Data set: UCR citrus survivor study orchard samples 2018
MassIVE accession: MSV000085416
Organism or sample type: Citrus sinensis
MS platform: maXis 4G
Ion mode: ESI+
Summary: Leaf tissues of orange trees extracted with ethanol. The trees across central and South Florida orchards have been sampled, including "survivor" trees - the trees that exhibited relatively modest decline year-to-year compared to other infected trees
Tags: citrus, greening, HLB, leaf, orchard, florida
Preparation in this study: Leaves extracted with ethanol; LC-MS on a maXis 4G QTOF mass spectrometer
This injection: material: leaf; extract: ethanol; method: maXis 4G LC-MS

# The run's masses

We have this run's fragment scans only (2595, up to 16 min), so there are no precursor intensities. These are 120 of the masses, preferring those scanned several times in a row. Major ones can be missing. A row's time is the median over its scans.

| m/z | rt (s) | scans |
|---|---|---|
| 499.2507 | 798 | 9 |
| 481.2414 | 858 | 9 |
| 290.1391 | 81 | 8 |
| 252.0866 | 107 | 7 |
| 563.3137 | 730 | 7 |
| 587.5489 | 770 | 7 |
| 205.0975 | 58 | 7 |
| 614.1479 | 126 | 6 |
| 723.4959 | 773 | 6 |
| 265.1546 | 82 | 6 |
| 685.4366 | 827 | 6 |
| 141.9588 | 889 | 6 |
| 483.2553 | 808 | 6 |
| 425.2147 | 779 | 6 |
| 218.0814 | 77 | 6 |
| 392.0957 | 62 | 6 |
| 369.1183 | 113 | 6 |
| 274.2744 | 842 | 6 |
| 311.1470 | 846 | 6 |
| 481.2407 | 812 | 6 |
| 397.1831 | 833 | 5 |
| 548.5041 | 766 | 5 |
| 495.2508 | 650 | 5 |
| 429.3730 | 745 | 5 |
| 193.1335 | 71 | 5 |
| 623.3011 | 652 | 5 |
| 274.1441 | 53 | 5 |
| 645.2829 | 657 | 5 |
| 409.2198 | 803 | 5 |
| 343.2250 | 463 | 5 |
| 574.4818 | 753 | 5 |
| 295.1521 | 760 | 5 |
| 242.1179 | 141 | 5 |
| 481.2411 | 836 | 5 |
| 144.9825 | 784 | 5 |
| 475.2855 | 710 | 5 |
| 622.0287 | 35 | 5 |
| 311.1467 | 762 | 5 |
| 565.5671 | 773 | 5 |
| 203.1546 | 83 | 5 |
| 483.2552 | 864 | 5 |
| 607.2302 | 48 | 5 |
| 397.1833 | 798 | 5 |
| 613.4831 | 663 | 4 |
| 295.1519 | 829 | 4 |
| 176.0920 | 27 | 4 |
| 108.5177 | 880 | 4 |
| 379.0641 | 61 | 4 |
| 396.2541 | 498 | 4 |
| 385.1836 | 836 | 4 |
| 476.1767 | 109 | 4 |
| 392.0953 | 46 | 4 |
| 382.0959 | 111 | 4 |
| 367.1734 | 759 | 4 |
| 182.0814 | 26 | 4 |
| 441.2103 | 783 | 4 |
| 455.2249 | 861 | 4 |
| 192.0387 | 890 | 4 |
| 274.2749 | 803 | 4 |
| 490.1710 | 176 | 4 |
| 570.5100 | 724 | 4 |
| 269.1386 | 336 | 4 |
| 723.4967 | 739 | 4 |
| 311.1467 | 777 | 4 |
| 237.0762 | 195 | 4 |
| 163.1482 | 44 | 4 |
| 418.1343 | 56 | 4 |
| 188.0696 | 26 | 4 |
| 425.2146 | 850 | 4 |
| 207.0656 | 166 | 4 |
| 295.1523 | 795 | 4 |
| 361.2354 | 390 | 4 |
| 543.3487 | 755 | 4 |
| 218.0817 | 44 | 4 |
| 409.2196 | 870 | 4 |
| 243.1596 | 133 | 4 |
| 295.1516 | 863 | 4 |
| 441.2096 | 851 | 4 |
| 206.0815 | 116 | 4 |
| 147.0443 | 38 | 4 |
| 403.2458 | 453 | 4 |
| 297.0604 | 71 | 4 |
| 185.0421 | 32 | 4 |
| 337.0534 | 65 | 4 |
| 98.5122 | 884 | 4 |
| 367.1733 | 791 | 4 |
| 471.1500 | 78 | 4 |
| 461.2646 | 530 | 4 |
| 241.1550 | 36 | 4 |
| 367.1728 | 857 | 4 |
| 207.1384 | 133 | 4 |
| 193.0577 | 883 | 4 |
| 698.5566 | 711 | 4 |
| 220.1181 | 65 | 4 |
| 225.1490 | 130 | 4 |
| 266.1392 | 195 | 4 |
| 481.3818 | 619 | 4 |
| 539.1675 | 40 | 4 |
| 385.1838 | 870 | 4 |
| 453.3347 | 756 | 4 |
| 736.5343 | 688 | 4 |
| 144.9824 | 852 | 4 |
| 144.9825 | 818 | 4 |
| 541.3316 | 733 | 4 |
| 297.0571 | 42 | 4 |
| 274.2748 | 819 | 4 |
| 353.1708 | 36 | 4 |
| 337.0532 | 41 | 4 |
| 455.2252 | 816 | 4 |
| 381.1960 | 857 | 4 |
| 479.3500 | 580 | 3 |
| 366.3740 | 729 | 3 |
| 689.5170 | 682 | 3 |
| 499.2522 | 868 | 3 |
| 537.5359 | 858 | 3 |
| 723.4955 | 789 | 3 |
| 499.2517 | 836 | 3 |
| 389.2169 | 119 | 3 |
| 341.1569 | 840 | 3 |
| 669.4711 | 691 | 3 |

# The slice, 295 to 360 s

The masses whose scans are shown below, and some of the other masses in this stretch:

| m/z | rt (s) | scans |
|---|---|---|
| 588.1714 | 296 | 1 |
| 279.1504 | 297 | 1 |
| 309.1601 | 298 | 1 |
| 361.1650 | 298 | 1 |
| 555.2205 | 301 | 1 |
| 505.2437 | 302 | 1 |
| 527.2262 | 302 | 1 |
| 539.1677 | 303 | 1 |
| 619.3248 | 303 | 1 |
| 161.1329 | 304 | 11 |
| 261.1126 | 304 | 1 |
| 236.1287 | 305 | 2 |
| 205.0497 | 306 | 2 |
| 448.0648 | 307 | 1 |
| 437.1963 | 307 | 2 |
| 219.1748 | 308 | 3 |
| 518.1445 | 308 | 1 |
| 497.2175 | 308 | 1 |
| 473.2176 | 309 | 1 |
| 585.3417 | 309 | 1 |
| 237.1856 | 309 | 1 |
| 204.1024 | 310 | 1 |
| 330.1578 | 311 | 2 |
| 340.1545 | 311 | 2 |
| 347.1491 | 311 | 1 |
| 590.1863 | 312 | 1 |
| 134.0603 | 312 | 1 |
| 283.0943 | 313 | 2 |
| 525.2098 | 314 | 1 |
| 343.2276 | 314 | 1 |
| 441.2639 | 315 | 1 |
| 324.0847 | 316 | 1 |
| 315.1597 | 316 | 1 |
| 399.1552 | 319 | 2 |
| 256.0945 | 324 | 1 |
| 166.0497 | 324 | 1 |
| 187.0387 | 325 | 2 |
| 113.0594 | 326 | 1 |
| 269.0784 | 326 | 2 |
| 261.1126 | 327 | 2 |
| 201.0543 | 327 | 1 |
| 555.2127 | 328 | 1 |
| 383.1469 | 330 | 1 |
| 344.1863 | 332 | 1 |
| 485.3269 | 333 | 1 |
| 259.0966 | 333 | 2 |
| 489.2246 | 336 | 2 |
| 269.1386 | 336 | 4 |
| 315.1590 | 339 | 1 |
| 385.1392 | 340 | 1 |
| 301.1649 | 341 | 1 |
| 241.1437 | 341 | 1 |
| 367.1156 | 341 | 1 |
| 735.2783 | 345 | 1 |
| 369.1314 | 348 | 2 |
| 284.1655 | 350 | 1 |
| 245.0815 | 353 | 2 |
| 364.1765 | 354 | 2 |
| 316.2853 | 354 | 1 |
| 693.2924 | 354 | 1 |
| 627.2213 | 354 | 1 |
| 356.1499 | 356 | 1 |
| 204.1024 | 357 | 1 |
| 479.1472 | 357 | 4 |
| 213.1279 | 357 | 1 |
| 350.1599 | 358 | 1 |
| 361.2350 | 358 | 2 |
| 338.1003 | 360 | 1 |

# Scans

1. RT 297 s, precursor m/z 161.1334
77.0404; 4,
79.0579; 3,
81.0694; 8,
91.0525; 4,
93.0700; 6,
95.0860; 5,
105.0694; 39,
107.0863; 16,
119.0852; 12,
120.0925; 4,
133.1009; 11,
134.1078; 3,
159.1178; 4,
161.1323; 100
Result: Ion formula C12H17+; adduct and structure open.
Chance of each structure for C12H18O [M+H-H2O]+:
1-ethenyl-2-methyl-5-prop-1-en-2-ylcyclohex-2-en-1-ol, C=CC1(O)CC(C(=C)C)CC=C1C 0.06
CC1(C)C2CC=C(C3(O)CC3)C1C2 0.06
3-(6,6-dimethyl-2-bicyclo[3.1.1]hept-2-enyl)prop-2-en-1-ol, CC1(C)C2CC=C(C=CCO)C1C2 0.04
4,7-dimethyl-2,3,4,4a,5,6-hexahydronaphthalen-2-ol, CC1=CC2=CC(O)CC(C)C2CC1 0.03
other 0.81
Annotated peaks:
81.0694 C6H9+ (C6H8 lost)
93.0700 C7H9+ (C5H8 lost)
95.0860 C7H11+ (C5H6 lost)
105.0694 C8H9+ (C4H8 lost)
107.0863 C8H11+ (C4H6 lost)
119.0852 C9H11+ (C3H6 lost)
120.0925 C9H12+•
133.1009 C10H13+ (C2H4 lost)
161.1323 precursor

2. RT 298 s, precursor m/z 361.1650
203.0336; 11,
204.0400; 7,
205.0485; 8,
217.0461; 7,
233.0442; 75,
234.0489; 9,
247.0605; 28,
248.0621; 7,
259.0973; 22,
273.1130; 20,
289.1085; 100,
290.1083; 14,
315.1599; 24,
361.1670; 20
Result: C20H25O6+; most likely C20H24O6 as [M+H]+. No structure assigned.
Annotated peaks:
203.0336 C11H7O4+ (C9H18O2 lost)
233.0442 C12H9O5+ (C8H16O lost)
247.0605 C13H11O5+ (C7H14O lost)
259.0973 C15H15O4+ (C5H10O2 lost)
273.1130 C16H17O4+ (C4H8O2 lost)
289.1085 C16H17O5+ (C4H8O lost)
315.1599 C19H23O4+ (CH2O2 lost)
361.1670 precursor

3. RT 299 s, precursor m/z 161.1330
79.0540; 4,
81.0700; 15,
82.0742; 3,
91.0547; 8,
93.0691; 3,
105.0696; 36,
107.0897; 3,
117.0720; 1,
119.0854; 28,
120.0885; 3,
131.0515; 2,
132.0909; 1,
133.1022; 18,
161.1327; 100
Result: Ion formula C12H17+; adduct and structure open.
Annotated peaks:
79.0540 C6H7+ (C6H10 lost)
81.0700 C6H9+ (C6H8 lost)
91.0547 C7H7+ (C5H10 lost)
93.0691 C7H9+ (C5H8 lost)
105.0696 C8H9+ (C4H8 lost)
119.0854 C9H11+ (C3H6 lost)
133.1022 C10H13+ (C2H4 lost)
161.1327 precursor

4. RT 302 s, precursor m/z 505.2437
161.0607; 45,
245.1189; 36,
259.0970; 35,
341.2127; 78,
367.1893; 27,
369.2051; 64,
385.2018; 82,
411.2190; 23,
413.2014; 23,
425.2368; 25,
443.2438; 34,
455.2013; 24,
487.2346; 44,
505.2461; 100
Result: C27H37O9+; most likely C27H36O9 as [M+H]+. No structure assigned.
Annotated peaks:
161.0607 C10H9O2+
259.0970 C15H15O4+
341.2127 C22H29O3+ (C5H8O6 lost)
369.2051 C23H29O4+ (C4H8O5 lost)
385.2018 C23H29O5+ (C4H8O4 lost)
443.2438 C26H35O6+ (CH2O3 lost)
487.2346 C27H35O8+ (H2O lost)
505.2461 precursor

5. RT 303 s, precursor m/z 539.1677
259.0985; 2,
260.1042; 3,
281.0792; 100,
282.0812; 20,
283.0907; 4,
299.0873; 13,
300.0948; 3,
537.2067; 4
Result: Ion formula C30H28NaO8+; adduct and structure open.
Annotated peaks:
281.0792 C15H14NaO4+

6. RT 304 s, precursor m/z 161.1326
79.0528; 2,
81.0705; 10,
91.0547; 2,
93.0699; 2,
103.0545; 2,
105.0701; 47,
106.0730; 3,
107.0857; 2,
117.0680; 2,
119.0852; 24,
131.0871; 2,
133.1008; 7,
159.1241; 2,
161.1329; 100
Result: Ion formula C12H17+; adduct and structure open.
Chance of each structure for C12H18O [M+H-H2O]+:
1-ethenyl-2-methyl-5-prop-1-en-2-ylcyclohex-2-en-1-ol, C=CC1(O)CC(C(=C)C)CC=C1C 0.06
CC1(C)C2CC=C(C3(O)CC3)C1C2 0.06
3-(6,6-dimethyl-2-bicyclo[3.1.1]hept-2-enyl)prop-2-en-1-ol, CC1(C)C2CC=C(C=CCO)C1C2 0.04
4,7-dimethyl-2,3,4,4a,5,6-hexahydronaphthalen-2-ol, CC1=CC2=CC(O)CC(C)C2CC1 0.03
other 0.81
Annotated peaks:
81.0705 C6H9+ (C6H8 lost)
91.0547 C7H7+ (C5H10 lost)
93.0699 C7H9+ (C5H8 lost)
103.0545 C8H7+ (C4H10 lost)
105.0701 C8H9+ (C4H8 lost)
107.0857 C8H11+ (C4H6 lost)
119.0852 C9H11+ (C3H6 lost)
133.1008 C10H13+ (C2H4 lost)
161.1329 precursor

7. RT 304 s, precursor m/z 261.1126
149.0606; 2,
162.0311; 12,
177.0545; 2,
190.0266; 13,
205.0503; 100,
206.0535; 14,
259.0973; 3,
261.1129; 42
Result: C15H17O4+; most likely C15H16O4 as [M+H]+. No structure assigned.
Annotated peaks:
162.0311 C9H6O3+•
190.0266 C10H6O4+•
205.0503 C11H9O4+ (C4H8 lost)
261.1129 precursor

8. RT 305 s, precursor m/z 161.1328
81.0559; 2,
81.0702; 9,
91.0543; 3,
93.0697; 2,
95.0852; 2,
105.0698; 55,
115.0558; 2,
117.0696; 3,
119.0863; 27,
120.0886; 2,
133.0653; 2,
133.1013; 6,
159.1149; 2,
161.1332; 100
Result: Ion formula C12H17+; adduct and structure open.
Annotated peaks:
81.0702 C6H9+ (C6H8 lost)
91.0543 C7H7+ (C5H10 lost)
95.0852 C7H11+ (C5H6 lost)
105.0698 C8H9+ (C4H8 lost)
117.0696 C9H9+ (C3H8 lost)
119.0863 C9H11+ (C3H6 lost)
133.1013 C10H13+ (C2H4 lost)
161.1332 precursor

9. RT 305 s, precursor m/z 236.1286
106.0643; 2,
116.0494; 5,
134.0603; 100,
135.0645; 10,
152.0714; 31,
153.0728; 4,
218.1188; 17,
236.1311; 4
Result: C13H18NO3+; most likely C13H17NO3 as [M+H]+. No structure assigned. Likely class: Benzene and substituted derivatives.
Chance of each structure for C13H17NO3 [M+H]+:
2-[methyl(pentanoyl)amino]benzoic acid, CCCCC(=O)N(C)c1ccccc1C(=O)O 0.08
2-[methyl(3-methylbutanoyl)amino]benzoic acid, CC(C)CC(=O)N(C)c1ccccc1C(=O)O 0.07
other 0.85
Annotated peaks:
116.0494 C8H6N+ (C5H12O3 lost)
134.0603 C8H8NO+ (C5H10O2 lost)
152.0714 C8H10NO2+ (C5H8O lost)
218.1188 C13H16NO2+ (H2O lost)
236.1311 precursor

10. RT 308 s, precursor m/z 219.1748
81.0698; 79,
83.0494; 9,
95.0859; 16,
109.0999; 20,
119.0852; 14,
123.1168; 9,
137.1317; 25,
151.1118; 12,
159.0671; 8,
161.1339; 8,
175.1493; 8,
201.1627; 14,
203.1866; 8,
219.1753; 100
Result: Ion formula C15H23O+; adduct and structure open.
Chance of each structure for C15H22O [M+H]+:
beta-Sinensal, C=CC(=C)CCC=C(C)CCC=C(C)C=O 0.24
alpha-Sinensal, C=CC(C)=CCC=C(C)CCC=C(C)C=O 0.04
8-methyl-4-prop-1-en-2-ylspiro[4.5]dec-8-ene-1-carbaldehyde, C=C(C)C1CCC(C=O)C12CC=C(C)CC2 0.03
Nootkatone, C=C(C)C1CCC2=CC(=O)CC(C)C2(C)C1 0.03
other 0.66
Annotated peaks:
81.0698 C6H9+ (C9H14O lost)
83.0494 C5H7O+ (C10H16 lost)
95.0859 C7H11+ (C8H12O lost)
119.0852 C9H11+ (C6H12O lost)
123.1168 C9H15+ (C6H8O lost)
137.1317 C10H17+ (C5H6O lost)
151.1118 C10H15O+ (C5H8 lost)
175.1493 C13H19+ (C2H4O lost)
219.1753 precursor

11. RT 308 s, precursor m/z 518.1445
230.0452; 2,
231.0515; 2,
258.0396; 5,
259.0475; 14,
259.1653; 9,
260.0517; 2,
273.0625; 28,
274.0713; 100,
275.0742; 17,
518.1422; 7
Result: Ion formula C28H24NO9+; adduct and structure open.
Annotated peaks:
258.0396 C13H8NO5+
259.0475 C13H9NO5+•
273.0625 C14H11NO5+•
274.0713 C14H12NO5+
518.1422 precursor

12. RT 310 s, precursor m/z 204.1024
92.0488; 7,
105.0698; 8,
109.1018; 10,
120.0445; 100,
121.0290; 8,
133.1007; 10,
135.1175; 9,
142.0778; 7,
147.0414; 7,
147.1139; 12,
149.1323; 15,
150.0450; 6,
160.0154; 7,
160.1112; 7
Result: Ion formula C12H14NO2+; adduct and structure open.
Annotated peaks:
92.0488 C6H6N+ (C6H8O2 lost)
105.0698 C8H9+ (C4H5NO2 lost)
120.0445 C7H6NO+ (C5H8O lost)
121.0290 C7H5O2+ (C5H9N lost)
133.1007 C10H13+ (C2HNO2 lost)

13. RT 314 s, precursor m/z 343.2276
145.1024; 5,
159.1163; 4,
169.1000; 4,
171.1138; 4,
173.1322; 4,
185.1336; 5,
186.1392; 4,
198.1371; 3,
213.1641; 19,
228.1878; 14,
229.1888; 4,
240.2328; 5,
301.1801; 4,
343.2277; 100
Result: Ion formula C22H31O3+; adduct and structure open.
Annotated peaks:
145.1024 C11H13+ (C11H18O3 lost)
159.1163 C12H15+ (C10H16O3 lost)
173.1322 C13H17+ (C9H14O3 lost)
185.1336 C14H17+ (C8H14O3 lost)
213.1641 C16H21+ (C6H10O3 lost)
228.1878 C17H24+•
301.1801 C19H25O3+ (C3H6 lost)
343.2277 precursor

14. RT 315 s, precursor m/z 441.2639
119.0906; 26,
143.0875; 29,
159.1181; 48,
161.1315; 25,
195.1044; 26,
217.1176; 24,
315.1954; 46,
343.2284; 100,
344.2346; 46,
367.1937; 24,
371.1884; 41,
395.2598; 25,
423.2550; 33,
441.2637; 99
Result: Ion formula C27H37O5+; adduct and structure open.

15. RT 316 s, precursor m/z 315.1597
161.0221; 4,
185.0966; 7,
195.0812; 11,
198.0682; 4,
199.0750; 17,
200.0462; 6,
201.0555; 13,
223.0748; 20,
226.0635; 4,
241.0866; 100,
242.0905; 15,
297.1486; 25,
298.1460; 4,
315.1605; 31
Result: Ion formula C19H23O4+; adduct and structure open.
Annotated peaks:
185.0966 C13H13O+ (C6H10O3 lost)
195.0812 C14H11O+ (C5H12O3 lost)
199.0750 C13H11O2+ (C6H12O2 lost)
201.0555 C12H9O3+ (C7H14O lost)
241.0866 C15H13O3+ (C4H10O lost)
297.1486 C19H21O3+ (H2O lost)
315.1605 precursor

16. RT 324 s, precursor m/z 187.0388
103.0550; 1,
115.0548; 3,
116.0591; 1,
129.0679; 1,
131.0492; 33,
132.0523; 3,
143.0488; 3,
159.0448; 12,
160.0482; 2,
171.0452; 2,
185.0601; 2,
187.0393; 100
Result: C11H7O3+; most likely C11H6O3 as [M+H]+. No structure assigned.
Annotated peaks:
115.0548 C9H7+ (C2O3 lost)
131.0492 C9H7O+ (C2O2 lost)
143.0488 C10H7O+ (CO2 lost)
159.0448 C10H7O2+ (CO lost)
187.0393 precursor

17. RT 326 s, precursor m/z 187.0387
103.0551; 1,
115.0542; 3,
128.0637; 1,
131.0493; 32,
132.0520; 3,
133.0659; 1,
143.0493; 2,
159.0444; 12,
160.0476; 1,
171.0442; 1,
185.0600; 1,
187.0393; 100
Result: C11H7O3+; most likely C11H6O3 as [M+H]+. No structure assigned.
Annotated peaks:
115.0542 C9H7+ (C2O3 lost)
131.0493 C9H7O+ (C2O2 lost)
143.0493 C10H7O+ (CO2 lost)
159.0444 C10H7O2+ (CO lost)
187.0393 precursor

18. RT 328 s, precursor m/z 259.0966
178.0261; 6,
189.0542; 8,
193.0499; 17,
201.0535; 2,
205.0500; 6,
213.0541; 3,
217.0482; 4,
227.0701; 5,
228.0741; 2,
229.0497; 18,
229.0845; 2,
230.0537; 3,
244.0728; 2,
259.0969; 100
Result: Ion formula C15H15O4+; adduct and structure open.
Annotated peaks:
178.0261 C9H6O4+•
189.0542 C11H9O3+ (C4H6O lost)
193.0499 C10H9O4+ (C5H6 lost)
205.0500 C11H9O4+ (C4H6 lost)
213.0541 C13H9O3+ (C2H6O lost)
227.0701 C14H11O3+ (CH4O lost)
229.0497 C13H9O4+ (C2H6 lost)
244.0728 C14H12O4+•
259.0969 precursor

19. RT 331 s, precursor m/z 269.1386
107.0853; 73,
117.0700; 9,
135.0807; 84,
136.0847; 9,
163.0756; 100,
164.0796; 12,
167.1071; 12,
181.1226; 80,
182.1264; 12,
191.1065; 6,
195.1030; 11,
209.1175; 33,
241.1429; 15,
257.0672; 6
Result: Ion formula C14H21O5+; adduct and structure open.
Annotated peaks:
107.0853 C8H11+ (C6H10O5 lost)
117.0700 C9H9+ (C5H12O5 lost)
135.0807 C9H11O+ (C5H10O4 lost)
163.0756 C10H11O2+ (C4H10O3 lost)
167.1071 C10H15O2+ (C4H6O3 lost)
181.1226 C11H17O2+ (C3H4O3 lost)
191.1065 C12H15O2+ (C2H6O3 lost)
209.1175 C12H17O3+ (C2H4O2 lost)
241.1429 C13H21O4+ (CO lost)

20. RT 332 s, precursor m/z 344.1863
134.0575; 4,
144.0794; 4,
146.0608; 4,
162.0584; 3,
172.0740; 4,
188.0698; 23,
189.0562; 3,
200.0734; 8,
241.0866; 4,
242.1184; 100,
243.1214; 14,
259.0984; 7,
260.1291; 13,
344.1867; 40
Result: Ion formula C20H26NO4+; adduct and structure open.
Annotated peaks:
146.0608 C9H8NO+ (C11H18O3 lost)
242.1184 C15H16NO2+ (C5H10O2 lost)
260.1291 C15H18NO3+ (C5H8O lost)
344.1867 precursor

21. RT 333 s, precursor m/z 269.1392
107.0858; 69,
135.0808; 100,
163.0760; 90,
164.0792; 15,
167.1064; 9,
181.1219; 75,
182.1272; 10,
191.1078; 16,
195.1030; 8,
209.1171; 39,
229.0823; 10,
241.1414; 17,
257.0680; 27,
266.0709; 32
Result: Ion formula C14H21O5+; adduct and structure open.
Annotated peaks:
107.0858 C8H11+ (C6H10O5 lost)
135.0808 C9H11O+ (C5H10O4 lost)
163.0760 C10H11O2+ (C4H10O3 lost)
167.1064 C10H15O2+ (C4H6O3 lost)
181.1219 C11H17O2+ (C3H4O3 lost)
191.1078 C12H15O2+ (C2H6O3 lost)
209.1171 C12H17O3+ (C2H4O2 lost)

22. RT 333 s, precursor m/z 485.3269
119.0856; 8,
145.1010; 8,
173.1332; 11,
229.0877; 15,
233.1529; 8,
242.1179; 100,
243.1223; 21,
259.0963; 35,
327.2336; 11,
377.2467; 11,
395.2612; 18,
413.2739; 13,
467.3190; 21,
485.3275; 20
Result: Ion formula C30H45O5+; adduct and structure open.

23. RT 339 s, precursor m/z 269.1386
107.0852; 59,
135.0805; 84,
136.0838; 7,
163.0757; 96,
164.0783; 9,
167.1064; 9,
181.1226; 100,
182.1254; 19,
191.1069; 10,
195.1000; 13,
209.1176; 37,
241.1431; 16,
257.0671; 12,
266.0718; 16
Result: Ion formula C14H21O5+; adduct and structure open.
Annotated peaks:
107.0852 C8H11+ (C6H10O5 lost)
135.0805 C9H11O+ (C5H10O4 lost)
163.0757 C10H11O2+ (C4H10O3 lost)
167.1064 C10H15O2+ (C4H6O3 lost)
181.1226 C11H17O2+ (C3H4O3 lost)
191.1069 C12H15O2+ (C2H6O3 lost)
209.1176 C12H17O3+ (C2H4O2 lost)
241.1431 C13H21O4+ (CO lost)

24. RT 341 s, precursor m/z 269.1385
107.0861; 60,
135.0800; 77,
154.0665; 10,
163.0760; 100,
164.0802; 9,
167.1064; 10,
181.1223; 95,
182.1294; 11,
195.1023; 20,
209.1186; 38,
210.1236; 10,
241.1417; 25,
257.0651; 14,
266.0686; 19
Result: Ion formula C14H21O5+; adduct and structure open.
Annotated peaks:
107.0861 C8H11+ (C6H10O5 lost)
135.0800 C9H11O+ (C5H10O4 lost)
163.0760 C10H11O2+ (C4H10O3 lost)
167.1064 C10H15O2+ (C4H6O3 lost)
181.1223 C11H17O2+ (C3H4O3 lost)
195.1023 C11H15O3+ (C3H6O2 lost)

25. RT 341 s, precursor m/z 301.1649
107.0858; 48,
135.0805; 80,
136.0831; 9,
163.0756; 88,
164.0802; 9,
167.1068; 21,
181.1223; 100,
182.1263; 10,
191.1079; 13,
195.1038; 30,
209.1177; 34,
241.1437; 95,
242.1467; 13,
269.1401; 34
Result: C15H25O6+; most likely C15H24O6 as [M+H]+. No structure assigned.
Annotated peaks:
107.0858 C8H11+ (C7H14O6 lost)
135.0805 C9H11O+ (C6H14O5 lost)
163.0756 C10H11O2+
167.1068 C10H15O2+ (C5H10O4 lost)
181.1223 C11H17O2+ (C4H8O4 lost)
191.1079 C12H15O2+
209.1177 C12H17O3+ (C3H8O3 lost)
241.1437 C13H21O4+ (C2H4O2 lost)

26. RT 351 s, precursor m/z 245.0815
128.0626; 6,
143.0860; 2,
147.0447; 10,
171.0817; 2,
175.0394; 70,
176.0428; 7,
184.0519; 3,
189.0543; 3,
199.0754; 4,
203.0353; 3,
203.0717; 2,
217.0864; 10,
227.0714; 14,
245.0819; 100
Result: Ion formula C14H13O4+; adduct and structure open. Possibly formed in the source.
Annotated peaks:
147.0447 C9H7O2+ (C5H6O2 lost)
175.0394 C10H7O3+ (C4H6O lost)
189.0543 C11H9O3+ (C3H4O lost)
199.0754 C13H11O2+ (CH2O2 lost)
217.0864 C13H13O3+ (CO lost)
227.0714 C14H11O3+ (H2O lost)
245.0819 precursor

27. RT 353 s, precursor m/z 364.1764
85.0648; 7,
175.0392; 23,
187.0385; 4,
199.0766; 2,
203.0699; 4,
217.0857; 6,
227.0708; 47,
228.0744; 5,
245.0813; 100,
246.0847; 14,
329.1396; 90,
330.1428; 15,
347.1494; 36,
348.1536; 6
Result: [M+NH4]+ of C19H22O6; a weak lead is CC(C)CC(=O)OC1C(O)c2c(ccc3ccc(=O)oc23)OC1(C)C or something close to it.
Chance of each structure for C19H22O6 [M+NH4]+:
CC(C)CC(=O)OC1C(O)c2c(ccc3ccc(=O)oc23)OC1(C)C 0.34
CC(C)CC(=O)OC1c2c(ccc3ccc(=O)oc23)OC(C)(C)C1O 0.08
CCC(C)C(=O)OC1C(O)c2c(ccc3ccc(=O)oc23)OC1(C)C 0.06
CCC(C)C(=O)OC1c2c(ccc3ccc(=O)oc23)OC(C)(C)C1O 0.03
other 0.49
Annotated peaks:
85.0648 C5H9O+
175.0392 C10H7O3+ (C9H19NO3 lost)
217.0857 C13H13O3+ (C6H13NO3 lost)
245.0813 C14H13O4+ (C5H13NO2 lost)
329.1396 C19H21O5+ (H2O + NH3 lost)
347.1494 C19H23O6+ (NH3 lost)

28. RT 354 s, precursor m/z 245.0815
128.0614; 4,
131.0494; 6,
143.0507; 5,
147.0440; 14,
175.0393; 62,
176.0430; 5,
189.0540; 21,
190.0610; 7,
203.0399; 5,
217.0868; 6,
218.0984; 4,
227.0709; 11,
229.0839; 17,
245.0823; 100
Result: Ion formula C14H13O4+; adduct and structure open. Possibly formed in the source.
Annotated peaks:
131.0494 C9H7O+ (C5H6O3 lost)
147.0440 C9H7O2+ (C5H6O2 lost)
175.0393 C10H7O3+ (C4H6O lost)
189.0540 C11H9O3+ (C3H4O lost)
217.0868 C13H13O3+ (CO lost)
227.0709 C14H11O3+ (H2O lost)
245.0823 precursor

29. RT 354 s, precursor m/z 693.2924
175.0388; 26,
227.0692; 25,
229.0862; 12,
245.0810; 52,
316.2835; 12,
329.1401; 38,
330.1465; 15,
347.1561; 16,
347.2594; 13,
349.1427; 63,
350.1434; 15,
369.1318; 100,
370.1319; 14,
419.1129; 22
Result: Appears at about the same time as scan 27, and together they fit one molecule, C19H22O6, as [M+NH4]+ there and [2M+H]+ here. That would make the ion C38H45O12+.
Annotated peaks:
175.0388 C10H7O3+
229.0862 C14H13O3+
245.0810 C14H13O4+
329.1401 C19H21O5+
330.1465 C19H22O5+•
347.1561 C12H27O11+
347.2594 C22H35O3+
349.1427 C22H21O4+
419.1129 C24H19O7+

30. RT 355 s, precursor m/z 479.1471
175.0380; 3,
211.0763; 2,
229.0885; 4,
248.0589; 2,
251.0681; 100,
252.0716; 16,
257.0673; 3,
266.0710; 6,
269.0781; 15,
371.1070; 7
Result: Ion formula C28H24NaO6+; adduct and structure open.
Annotated peaks:
251.0681 C14H12NaO3+
269.0781 C14H14NaO4+
371.1070 C27H15O2+

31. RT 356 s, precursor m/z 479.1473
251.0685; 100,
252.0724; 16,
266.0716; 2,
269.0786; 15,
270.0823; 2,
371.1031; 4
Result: Ion formula C28H24NaO6+; adduct and structure open. Likely class: Coumarins and derivatives.
Annotated peaks:
251.0685 C14H12NaO3+
269.0786 C14H14NaO4+

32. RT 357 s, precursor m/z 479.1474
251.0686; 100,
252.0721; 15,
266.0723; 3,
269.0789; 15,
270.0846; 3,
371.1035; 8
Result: Ion formula C28H24NaO6+; adduct and structure open. Likely class: Coumarins and derivatives.
Annotated peaks:
251.0686 C14H12NaO3+
269.0789 C14H14NaO4+
371.1035 C25H16NaO2+ (C3H8O4 lost)

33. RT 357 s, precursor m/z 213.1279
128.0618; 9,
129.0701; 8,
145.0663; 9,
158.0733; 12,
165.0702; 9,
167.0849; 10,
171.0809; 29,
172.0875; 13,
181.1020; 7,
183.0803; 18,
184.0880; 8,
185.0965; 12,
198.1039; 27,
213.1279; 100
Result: Ion formula C15H17O+; adduct and structure open.
Annotated peaks:
128.0618 C10H8+•
129.0701 C10H9+ (C5H8O lost)
158.0733 C11H10O+•
165.0702 C13H9+
167.0849 C13H11+ (C2H6O lost)
171.0809 C12H11O+ (C3H6 lost)
181.1020 C14H13+ (CH4O lost)
183.0803 C13H11O+ (C2H6 lost)
184.0880 C13H12O+•
185.0965 C13H13O+ (C2H4 lost)
198.1039 C14H14O+•
213.1279 precursor

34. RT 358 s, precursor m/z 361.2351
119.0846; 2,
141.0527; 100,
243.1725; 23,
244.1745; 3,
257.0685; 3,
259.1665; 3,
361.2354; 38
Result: C20H34NaO4+; most likely C20H34O4 as [M+Na]+. No structure assigned.
Annotated peaks:
141.0527 C5H10NaO3+
243.1725 C15H24NaO+ (C5H10O3 lost)
361.2354 precursor

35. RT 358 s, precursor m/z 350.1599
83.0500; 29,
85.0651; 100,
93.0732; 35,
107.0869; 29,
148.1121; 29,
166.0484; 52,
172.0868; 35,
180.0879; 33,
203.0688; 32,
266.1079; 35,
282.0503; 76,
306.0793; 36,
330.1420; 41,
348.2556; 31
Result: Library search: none. No confident formula. By mass alone: 172.0868 C10H10N3+, 148.1121 C10H14N+, 85.0651 C5H9O+.

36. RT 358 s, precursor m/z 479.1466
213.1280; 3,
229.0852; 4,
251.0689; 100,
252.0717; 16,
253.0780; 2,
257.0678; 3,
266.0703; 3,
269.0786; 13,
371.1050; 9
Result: Ion formula C28H24NaO6+; adduct and structure open. Likely class: Coumarins and derivatives.
Annotated peaks:
251.0689 C14H12NaO3+
269.0786 C14H14NaO4+
371.1050 C25H16NaO2+ (C3H8O4 lost)

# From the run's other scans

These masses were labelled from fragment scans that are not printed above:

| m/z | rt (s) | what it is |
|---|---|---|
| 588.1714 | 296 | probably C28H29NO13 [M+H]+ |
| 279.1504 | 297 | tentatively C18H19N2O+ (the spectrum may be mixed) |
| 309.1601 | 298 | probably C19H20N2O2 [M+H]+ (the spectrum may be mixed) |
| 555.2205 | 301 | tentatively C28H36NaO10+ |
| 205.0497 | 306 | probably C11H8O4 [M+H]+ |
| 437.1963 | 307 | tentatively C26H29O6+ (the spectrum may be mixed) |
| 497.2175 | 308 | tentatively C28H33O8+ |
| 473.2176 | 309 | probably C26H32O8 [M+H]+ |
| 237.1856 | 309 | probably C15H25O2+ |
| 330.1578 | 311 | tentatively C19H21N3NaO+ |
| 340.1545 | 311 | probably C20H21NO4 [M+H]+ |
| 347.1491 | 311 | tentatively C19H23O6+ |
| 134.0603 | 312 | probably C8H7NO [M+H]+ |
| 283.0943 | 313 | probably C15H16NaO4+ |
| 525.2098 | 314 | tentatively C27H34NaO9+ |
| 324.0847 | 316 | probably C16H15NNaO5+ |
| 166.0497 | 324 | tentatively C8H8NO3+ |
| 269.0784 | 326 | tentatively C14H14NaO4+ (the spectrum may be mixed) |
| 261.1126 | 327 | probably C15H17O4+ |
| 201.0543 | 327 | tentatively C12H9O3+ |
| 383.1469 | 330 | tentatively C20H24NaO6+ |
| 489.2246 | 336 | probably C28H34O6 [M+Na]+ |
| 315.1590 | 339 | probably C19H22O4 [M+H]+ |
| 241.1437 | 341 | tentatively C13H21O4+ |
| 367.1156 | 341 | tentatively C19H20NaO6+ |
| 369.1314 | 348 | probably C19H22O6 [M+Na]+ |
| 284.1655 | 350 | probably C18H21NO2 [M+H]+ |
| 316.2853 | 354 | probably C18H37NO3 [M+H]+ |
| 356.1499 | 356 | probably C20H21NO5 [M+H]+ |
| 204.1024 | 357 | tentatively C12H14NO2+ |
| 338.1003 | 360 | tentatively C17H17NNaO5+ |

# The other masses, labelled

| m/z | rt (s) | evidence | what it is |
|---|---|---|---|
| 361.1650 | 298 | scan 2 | probably C20H24O6 [M+H]+ |
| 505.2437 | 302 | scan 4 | probably C27H36O9 [M+H]+ |
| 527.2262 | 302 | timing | probably [M+Na]+ of the molecule that gives 505.2437 (C27H36O9) |
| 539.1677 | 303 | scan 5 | C30H28NaO8+ |
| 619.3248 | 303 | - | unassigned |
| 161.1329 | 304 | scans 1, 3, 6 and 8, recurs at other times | C12H17+ (perhaps background, or a peak's tail) |
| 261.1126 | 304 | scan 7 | probably C15H16O4 [M+H]+ |
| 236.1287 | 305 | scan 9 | probably C13H17NO3 [M+H]+ |
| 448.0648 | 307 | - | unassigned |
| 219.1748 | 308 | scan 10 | C15H23O+ |
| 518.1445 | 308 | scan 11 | C28H24NO9+ |
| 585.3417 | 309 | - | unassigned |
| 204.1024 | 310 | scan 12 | C12H14NO2+ |
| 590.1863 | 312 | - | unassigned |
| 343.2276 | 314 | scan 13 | C22H31O3+ |
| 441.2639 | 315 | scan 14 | probably C27H37O5+ |
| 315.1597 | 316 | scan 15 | C19H23O4+ |
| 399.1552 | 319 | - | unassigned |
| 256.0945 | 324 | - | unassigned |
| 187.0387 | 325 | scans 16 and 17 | probably C11H6O3 [M+H]+ |
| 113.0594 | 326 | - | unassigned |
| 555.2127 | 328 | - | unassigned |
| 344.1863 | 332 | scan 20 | C20H26NO4+ |
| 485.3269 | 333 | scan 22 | probably C30H45O5+ |
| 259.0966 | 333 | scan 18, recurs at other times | C15H15O4+ (perhaps background, or a peak's tail) |
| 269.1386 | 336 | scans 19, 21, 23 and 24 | C14H21O5+ |
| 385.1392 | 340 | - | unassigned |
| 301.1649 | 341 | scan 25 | probably C15H24O6 [M+H]+ |
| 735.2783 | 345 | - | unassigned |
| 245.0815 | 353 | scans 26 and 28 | C14H13O4+ |
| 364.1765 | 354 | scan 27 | tentatively CC(C)CC(=O)OC1C(O)c2c(ccc3ccc(=O)oc23)OC1(C)C or an isomer, C19H22O6 [M+NH4]+ |
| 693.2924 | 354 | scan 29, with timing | probably [2M+H]+ of the molecule that gives 364.1765 (C19H22O6) |
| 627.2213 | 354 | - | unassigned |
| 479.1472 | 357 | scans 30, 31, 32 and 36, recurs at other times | C28H24NaO6+ (perhaps background, or a peak's tail) |
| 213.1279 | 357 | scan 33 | C15H17O+ |
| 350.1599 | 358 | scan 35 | unassigned |
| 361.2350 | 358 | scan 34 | probably C20H34O4 [M+Na]+ |

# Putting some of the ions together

- At 302 s, 2 masses probably come from one molecule, C27H36O9: 505.2437 [M+H]+ and 527.2262 [M+Na]+.
- At 354 s, 2 masses probably come from one molecule, tentatively CC(C)CC(=O)OC1C(O)c2c(ccc3ccc(=O)oc23)OC1(C)C or an isomer (C19H22O6): 364.1765 [M+NH4]+ and 693.2924 [2M+H]+.